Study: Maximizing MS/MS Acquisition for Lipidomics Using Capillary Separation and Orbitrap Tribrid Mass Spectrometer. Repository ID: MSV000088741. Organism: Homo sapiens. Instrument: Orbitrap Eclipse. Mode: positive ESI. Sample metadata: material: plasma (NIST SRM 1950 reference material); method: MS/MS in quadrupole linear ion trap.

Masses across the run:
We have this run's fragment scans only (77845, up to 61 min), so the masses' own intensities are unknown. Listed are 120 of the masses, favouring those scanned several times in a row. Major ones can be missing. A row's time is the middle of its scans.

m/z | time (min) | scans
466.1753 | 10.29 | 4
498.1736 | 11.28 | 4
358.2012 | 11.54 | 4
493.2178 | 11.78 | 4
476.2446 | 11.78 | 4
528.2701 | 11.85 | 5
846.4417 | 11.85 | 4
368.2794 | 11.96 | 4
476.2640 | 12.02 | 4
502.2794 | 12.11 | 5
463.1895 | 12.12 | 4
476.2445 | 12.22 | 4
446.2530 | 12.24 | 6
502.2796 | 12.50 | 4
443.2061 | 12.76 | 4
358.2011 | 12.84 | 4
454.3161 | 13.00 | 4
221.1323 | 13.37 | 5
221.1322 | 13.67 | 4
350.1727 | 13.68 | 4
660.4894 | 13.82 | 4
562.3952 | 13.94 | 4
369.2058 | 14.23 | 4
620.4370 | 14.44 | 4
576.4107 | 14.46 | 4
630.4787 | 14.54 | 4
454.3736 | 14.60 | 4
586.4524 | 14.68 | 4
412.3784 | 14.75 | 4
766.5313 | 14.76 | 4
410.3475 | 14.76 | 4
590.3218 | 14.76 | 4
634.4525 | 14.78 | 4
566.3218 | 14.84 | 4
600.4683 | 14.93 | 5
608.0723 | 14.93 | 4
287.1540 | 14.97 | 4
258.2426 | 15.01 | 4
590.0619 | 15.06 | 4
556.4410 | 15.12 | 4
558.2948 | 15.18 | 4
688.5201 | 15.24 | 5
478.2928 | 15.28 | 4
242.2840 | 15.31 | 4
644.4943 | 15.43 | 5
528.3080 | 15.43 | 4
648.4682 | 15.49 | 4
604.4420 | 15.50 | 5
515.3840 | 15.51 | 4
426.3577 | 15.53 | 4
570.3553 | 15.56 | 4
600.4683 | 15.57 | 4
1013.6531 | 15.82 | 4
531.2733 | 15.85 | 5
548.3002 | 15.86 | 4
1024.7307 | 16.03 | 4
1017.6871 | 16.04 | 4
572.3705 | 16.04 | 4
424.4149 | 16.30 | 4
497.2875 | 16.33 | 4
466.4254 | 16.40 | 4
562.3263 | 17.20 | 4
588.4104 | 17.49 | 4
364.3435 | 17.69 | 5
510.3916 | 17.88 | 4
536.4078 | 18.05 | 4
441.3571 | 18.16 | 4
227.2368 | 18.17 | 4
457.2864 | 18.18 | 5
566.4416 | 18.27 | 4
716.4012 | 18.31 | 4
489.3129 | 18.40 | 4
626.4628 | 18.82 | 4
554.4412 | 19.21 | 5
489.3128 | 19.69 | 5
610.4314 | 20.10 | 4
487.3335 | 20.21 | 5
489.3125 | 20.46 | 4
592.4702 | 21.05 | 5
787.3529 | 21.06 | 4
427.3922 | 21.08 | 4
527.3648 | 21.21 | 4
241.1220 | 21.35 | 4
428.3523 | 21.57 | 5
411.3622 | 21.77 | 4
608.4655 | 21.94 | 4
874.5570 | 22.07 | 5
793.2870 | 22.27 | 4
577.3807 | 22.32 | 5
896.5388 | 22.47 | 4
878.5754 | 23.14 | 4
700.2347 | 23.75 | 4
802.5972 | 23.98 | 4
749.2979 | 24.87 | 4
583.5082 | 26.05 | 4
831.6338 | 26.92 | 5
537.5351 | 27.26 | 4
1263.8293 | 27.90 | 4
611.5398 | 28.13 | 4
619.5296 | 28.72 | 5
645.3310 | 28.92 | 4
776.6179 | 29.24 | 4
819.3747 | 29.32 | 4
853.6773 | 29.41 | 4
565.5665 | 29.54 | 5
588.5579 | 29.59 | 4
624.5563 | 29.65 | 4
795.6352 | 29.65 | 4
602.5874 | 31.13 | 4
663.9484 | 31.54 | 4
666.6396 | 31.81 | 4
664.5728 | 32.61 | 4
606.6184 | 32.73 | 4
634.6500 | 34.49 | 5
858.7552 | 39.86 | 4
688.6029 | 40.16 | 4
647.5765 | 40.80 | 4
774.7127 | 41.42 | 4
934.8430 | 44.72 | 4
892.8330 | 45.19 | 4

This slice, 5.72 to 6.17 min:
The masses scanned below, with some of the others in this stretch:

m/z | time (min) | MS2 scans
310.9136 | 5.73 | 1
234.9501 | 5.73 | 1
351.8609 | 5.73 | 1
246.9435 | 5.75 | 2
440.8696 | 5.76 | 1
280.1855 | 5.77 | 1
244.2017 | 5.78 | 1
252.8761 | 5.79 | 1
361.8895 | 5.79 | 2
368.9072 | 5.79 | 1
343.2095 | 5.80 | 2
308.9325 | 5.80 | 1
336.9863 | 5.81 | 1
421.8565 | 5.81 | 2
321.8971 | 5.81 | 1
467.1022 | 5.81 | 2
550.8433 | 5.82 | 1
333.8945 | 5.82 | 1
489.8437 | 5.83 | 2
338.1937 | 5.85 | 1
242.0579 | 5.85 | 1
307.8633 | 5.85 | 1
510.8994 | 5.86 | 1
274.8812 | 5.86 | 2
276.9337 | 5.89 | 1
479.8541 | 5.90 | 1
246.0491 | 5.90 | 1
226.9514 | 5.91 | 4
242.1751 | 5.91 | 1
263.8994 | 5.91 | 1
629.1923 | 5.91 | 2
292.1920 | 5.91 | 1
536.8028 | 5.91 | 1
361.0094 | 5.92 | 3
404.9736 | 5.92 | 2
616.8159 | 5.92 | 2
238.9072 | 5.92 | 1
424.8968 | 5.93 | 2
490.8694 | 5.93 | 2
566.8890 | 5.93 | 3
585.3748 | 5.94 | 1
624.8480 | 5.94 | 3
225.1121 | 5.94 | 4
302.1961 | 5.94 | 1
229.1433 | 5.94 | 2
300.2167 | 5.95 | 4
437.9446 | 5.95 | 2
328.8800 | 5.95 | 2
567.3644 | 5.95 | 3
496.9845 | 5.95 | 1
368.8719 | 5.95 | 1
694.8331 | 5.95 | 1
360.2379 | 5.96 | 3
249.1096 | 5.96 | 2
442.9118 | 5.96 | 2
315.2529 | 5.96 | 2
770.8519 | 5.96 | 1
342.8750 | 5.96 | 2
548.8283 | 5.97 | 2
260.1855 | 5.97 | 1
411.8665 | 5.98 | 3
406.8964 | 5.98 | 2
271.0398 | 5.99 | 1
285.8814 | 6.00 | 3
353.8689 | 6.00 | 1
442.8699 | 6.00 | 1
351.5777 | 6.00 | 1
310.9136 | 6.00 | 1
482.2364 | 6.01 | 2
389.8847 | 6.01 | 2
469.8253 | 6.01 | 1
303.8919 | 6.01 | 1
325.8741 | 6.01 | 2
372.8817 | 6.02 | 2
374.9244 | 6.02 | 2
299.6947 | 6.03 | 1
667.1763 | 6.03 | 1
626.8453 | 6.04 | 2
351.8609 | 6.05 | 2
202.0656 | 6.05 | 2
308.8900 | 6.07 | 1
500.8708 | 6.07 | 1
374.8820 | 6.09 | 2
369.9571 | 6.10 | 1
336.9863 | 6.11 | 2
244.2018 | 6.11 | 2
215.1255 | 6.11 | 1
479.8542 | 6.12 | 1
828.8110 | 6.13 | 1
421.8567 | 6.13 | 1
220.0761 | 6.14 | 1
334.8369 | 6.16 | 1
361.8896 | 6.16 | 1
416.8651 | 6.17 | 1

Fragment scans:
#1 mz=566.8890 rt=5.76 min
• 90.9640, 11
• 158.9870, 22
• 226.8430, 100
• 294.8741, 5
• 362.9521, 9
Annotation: Reads as salt cluster ion.

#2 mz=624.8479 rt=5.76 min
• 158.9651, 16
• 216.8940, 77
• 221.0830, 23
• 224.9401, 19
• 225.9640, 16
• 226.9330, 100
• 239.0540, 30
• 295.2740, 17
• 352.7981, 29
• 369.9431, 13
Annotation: Reads as inorganic or metal-containing ion.

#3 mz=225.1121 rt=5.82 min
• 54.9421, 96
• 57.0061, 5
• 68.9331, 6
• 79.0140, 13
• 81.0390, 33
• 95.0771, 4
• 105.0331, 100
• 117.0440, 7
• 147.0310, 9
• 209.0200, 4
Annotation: Ion C12H17O4+, likely [M+H]+ of C12H16O4; structure open.

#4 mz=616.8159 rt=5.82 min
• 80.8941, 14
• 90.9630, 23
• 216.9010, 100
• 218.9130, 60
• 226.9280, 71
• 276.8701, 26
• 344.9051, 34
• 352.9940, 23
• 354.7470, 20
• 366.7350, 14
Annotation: Reads as inorganic or metal-containing ion.

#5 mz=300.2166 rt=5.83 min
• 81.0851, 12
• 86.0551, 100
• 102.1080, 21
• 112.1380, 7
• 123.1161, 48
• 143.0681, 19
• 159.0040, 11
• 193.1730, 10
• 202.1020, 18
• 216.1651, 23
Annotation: Best ion formula, uncertain: C16H30NO4+. Much of the strong signal is not assigned to this ion.

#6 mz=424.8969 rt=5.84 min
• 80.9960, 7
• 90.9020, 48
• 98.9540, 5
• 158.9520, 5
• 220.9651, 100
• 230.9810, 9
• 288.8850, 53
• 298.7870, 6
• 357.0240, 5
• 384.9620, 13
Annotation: Reads as inorganic or metal-containing ion.

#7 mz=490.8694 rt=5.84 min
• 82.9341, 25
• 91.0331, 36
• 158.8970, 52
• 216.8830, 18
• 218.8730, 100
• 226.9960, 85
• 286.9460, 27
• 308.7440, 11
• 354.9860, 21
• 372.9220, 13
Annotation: Reads as inorganic or metal-containing ion.

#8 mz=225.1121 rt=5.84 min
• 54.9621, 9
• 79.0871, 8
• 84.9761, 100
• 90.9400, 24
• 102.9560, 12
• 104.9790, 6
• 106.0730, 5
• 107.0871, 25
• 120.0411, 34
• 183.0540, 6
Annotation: Best ion formula, uncertain: C12H17O4+. This scan alone may not settle the call. Much of the strong signal is not assigned to this ion.

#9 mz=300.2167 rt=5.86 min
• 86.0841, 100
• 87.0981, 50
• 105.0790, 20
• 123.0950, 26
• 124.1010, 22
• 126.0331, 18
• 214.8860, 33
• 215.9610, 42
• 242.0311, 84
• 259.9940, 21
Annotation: Best ion formula, uncertain: C16H30NO4+. This scan alone may not settle the call. Much of the strong signal is not assigned to this ion.

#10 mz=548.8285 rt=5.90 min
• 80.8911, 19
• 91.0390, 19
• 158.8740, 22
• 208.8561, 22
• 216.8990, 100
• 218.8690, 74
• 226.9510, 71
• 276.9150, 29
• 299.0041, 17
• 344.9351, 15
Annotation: Reads as inorganic or metal-containing ion.

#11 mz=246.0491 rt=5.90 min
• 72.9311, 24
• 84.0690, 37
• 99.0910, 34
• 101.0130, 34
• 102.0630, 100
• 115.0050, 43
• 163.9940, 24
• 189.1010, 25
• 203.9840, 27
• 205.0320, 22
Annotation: No annotation.

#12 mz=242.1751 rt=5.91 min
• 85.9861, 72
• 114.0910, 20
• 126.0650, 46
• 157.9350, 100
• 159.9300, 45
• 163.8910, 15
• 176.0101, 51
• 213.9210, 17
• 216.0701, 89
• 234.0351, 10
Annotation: Best ion formula, uncertain: C13H24NO3+. Much of the strong signal is not assigned to this ion.

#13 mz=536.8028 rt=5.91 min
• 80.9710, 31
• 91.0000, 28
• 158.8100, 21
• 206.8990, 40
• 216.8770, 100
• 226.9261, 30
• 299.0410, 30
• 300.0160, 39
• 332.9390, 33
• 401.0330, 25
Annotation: Reads as inorganic or metal-containing ion.

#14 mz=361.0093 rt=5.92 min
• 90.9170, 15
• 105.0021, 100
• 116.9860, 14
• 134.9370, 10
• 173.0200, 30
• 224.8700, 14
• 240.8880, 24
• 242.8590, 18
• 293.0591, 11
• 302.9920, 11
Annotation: Reads as inorganic or metal-containing ion. This scan alone may not settle the call.

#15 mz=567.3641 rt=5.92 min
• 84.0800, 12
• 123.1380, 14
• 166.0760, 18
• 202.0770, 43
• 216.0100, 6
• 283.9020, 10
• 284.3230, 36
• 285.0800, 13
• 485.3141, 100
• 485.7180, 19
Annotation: Best ion formula, uncertain: C30H51N2O8+. Another ion of the same compound would help confirm this.
Peak assignments: 84.0800 = C5H10N+; 202.0770 = C16H10+•; 485.3141 = C29H43NO5+•

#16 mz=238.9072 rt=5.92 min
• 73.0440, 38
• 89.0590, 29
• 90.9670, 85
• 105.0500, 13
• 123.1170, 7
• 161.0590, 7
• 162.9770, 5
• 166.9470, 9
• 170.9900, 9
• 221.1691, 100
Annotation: Not annotated.

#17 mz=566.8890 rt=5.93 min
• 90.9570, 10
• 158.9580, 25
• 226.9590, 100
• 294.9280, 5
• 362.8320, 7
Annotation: Reads as salt cluster ion.

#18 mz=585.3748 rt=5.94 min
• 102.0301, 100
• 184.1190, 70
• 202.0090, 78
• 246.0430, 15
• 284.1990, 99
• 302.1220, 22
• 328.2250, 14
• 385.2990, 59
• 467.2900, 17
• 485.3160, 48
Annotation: Best ion formula, uncertain: C30H53N2O9+. This scan alone may not settle the call.

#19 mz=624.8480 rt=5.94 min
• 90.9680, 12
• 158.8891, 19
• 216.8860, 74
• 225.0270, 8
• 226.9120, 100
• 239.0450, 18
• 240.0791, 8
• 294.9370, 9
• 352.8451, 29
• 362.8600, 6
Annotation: Reads as inorganic or metal-containing ion.

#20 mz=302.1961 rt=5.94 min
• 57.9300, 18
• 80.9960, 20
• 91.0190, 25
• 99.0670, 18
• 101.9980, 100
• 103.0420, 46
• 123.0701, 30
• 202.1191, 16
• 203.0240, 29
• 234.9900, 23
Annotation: Best ion formula, uncertain: C15H28NO5+.

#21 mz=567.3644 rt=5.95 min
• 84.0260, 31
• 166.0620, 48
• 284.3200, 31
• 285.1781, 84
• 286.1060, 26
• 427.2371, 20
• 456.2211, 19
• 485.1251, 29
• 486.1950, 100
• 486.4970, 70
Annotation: Best ion formula, uncertain: C30H51N2O8+. Another ion of the same compound would help confirm this. Much of the strong signal is not assigned to this ion.

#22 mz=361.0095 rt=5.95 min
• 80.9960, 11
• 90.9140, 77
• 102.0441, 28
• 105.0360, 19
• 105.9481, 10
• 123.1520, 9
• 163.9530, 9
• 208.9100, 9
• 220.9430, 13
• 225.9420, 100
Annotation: Reads as inorganic or metal-containing ion. This scan alone may not settle the call.

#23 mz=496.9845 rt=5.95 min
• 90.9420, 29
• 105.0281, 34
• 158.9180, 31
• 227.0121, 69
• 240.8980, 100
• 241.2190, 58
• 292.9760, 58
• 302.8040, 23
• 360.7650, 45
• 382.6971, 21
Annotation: Reads as inorganic or metal-containing ion.

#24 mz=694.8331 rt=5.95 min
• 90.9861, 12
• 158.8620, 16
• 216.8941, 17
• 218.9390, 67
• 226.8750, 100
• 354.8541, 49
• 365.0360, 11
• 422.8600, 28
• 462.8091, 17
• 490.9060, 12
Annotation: Reads as inorganic or metal-containing ion.

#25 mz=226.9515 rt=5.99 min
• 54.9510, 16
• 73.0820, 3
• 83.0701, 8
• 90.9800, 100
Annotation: Reads as salt cluster ion.

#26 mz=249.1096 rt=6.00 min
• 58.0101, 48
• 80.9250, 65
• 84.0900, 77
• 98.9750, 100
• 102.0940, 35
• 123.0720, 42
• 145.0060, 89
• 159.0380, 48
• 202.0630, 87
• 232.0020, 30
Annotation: Best ion formula, uncertain: C12H18NaO4+. Another ion of the same compound would help confirm this. Much of the strong signal is not assigned to this ion.

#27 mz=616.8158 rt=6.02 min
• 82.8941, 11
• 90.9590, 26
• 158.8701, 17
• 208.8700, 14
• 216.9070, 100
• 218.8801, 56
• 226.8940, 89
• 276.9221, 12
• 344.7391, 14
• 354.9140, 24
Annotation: Reads as inorganic or metal-containing ion.

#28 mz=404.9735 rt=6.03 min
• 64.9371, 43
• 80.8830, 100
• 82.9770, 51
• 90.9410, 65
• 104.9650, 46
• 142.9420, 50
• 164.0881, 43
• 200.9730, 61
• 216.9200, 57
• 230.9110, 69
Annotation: Reads as inorganic or metal-containing ion.

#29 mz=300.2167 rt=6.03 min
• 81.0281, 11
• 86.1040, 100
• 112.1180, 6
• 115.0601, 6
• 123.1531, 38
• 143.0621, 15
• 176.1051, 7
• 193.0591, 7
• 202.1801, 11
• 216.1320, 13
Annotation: Best ion formula, uncertain: C16H30NO4+. This scan alone may not settle the call. Much of the strong signal is not assigned to this ion.

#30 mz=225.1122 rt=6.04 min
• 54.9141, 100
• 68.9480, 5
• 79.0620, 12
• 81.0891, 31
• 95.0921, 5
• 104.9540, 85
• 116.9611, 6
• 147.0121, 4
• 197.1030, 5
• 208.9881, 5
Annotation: The ion is C12H17O4+. This scan alone may not settle the call.

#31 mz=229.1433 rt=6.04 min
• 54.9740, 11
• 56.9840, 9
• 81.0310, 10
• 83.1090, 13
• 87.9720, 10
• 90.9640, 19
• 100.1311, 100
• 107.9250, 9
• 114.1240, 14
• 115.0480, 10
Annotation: Best ion formula, uncertain: C12H21O4+. Another ion of the same compound would help confirm this.

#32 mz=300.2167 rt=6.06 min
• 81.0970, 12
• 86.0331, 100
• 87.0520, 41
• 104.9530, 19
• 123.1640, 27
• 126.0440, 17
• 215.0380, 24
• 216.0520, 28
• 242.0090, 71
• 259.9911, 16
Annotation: Best ion formula, uncertain: C16H30NO4+. This scan alone may not settle the call. Much of the strong signal is not assigned to this ion.

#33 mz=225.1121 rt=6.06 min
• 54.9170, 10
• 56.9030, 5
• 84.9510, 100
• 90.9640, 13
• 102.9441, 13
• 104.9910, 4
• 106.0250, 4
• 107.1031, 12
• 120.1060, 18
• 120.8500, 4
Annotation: The ion is C12H17O4+. This scan alone may not settle the call. Much of the strong signal is not assigned to this ion.

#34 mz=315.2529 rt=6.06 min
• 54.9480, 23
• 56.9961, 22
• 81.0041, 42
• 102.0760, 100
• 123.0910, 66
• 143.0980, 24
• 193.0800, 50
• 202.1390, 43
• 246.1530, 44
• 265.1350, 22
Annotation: Unassigned.

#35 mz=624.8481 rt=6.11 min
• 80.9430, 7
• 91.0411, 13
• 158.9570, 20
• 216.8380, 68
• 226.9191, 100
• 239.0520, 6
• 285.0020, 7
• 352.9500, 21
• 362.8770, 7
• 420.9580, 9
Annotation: Reads as inorganic or metal-containing ion.

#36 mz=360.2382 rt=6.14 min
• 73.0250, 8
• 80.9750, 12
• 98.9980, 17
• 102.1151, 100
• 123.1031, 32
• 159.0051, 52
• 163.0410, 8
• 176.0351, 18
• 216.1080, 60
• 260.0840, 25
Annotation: Best ion formula, uncertain: C18H34NO6+. This scan alone may not settle the call. Much of the strong signal is not assigned to this ion.

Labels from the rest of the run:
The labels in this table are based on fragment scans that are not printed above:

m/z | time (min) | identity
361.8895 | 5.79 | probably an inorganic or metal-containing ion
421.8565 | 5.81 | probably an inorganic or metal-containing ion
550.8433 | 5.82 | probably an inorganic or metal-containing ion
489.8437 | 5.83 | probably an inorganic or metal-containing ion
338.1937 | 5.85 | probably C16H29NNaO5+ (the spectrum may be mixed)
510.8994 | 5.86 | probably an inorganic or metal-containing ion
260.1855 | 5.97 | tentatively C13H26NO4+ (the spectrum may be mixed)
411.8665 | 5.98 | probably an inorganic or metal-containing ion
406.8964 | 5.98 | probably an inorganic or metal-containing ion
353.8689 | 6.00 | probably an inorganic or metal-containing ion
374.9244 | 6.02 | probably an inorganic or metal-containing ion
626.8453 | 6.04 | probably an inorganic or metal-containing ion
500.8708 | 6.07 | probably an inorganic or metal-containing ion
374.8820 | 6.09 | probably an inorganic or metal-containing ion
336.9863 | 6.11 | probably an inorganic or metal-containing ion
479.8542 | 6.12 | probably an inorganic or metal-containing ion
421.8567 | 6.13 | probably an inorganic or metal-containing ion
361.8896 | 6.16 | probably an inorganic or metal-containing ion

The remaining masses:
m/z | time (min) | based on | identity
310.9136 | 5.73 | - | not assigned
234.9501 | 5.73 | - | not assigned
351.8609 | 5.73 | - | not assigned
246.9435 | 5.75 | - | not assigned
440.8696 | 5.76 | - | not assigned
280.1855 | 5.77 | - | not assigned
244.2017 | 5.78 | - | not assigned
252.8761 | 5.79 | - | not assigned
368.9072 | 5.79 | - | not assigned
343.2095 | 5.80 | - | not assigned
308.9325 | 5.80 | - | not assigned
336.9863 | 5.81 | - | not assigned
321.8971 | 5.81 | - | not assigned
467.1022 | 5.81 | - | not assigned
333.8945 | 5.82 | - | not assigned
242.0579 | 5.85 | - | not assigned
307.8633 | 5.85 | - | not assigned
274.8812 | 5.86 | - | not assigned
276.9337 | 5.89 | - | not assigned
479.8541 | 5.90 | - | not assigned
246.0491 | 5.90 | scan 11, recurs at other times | not assigned (perhaps background, or a peak's tail)
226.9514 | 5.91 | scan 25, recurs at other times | probably a salt cluster ion (perhaps background, or a peak's tail)
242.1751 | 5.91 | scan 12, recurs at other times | tentatively C13H24NO3+ (the spectrum may be mixed) (perhaps background, or a peak's tail)
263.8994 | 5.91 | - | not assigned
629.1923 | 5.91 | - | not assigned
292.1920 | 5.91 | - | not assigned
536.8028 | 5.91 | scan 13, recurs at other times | probably an inorganic or metal-containing ion (perhaps background, or a peak's tail)
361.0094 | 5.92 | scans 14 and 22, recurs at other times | probably an inorganic or metal-containing ion (perhaps background, or a peak's tail)
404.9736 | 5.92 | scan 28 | probably an inorganic or metal-containing ion
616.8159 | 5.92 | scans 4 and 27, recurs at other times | probably an inorganic or metal-containing ion (perhaps background, or a peak's tail)
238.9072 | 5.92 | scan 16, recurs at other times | not assigned (perhaps background, or a peak's tail)
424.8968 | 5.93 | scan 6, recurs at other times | probably an inorganic or metal-containing ion (perhaps background, or a peak's tail)
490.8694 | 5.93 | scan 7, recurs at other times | probably an inorganic or metal-containing ion (perhaps background, or a peak's tail)
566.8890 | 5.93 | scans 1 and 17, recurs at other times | probably a salt cluster ion (perhaps background, or a peak's tail)
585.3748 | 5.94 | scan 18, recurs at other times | tentatively C30H53N2O9+ (perhaps background, or a peak's tail)
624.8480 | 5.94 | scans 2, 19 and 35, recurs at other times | probably an inorganic or metal-containing ion (perhaps background, or a peak's tail)
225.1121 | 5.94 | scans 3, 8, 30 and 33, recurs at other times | probably C12H16O4 [M+H]+ (perhaps background, or a peak's tail)
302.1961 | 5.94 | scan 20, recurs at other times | tentatively C15H28NO5+ (perhaps background, or a peak's tail)
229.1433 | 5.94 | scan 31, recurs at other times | tentatively C12H21O4+ (perhaps background, or a peak's tail)
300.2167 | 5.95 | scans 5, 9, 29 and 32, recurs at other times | tentatively C16H30NO4+ (the spectrum may be mixed) (perhaps background, or a peak's tail)
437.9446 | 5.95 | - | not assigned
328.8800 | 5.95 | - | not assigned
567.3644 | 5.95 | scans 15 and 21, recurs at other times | tentatively C30H51N2O8+ (perhaps background, or a peak's tail)
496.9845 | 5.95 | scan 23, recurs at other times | probably an inorganic or metal-containing ion (perhaps background, or a peak's tail)
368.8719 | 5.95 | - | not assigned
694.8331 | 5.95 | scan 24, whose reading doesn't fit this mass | not assigned
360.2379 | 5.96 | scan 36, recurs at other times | tentatively C18H34NO6+ (the spectrum may be mixed) (perhaps background, or a peak's tail)
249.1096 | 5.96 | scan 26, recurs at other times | tentatively C12H18NaO4+ (the spectrum may be mixed) (perhaps background, or a peak's tail)
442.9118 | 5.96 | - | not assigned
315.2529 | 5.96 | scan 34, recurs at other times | not assigned (perhaps background, or a peak's tail)
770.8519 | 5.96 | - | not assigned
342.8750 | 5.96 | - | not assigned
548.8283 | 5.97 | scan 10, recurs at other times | probably an inorganic or metal-containing ion (perhaps background, or a peak's tail)
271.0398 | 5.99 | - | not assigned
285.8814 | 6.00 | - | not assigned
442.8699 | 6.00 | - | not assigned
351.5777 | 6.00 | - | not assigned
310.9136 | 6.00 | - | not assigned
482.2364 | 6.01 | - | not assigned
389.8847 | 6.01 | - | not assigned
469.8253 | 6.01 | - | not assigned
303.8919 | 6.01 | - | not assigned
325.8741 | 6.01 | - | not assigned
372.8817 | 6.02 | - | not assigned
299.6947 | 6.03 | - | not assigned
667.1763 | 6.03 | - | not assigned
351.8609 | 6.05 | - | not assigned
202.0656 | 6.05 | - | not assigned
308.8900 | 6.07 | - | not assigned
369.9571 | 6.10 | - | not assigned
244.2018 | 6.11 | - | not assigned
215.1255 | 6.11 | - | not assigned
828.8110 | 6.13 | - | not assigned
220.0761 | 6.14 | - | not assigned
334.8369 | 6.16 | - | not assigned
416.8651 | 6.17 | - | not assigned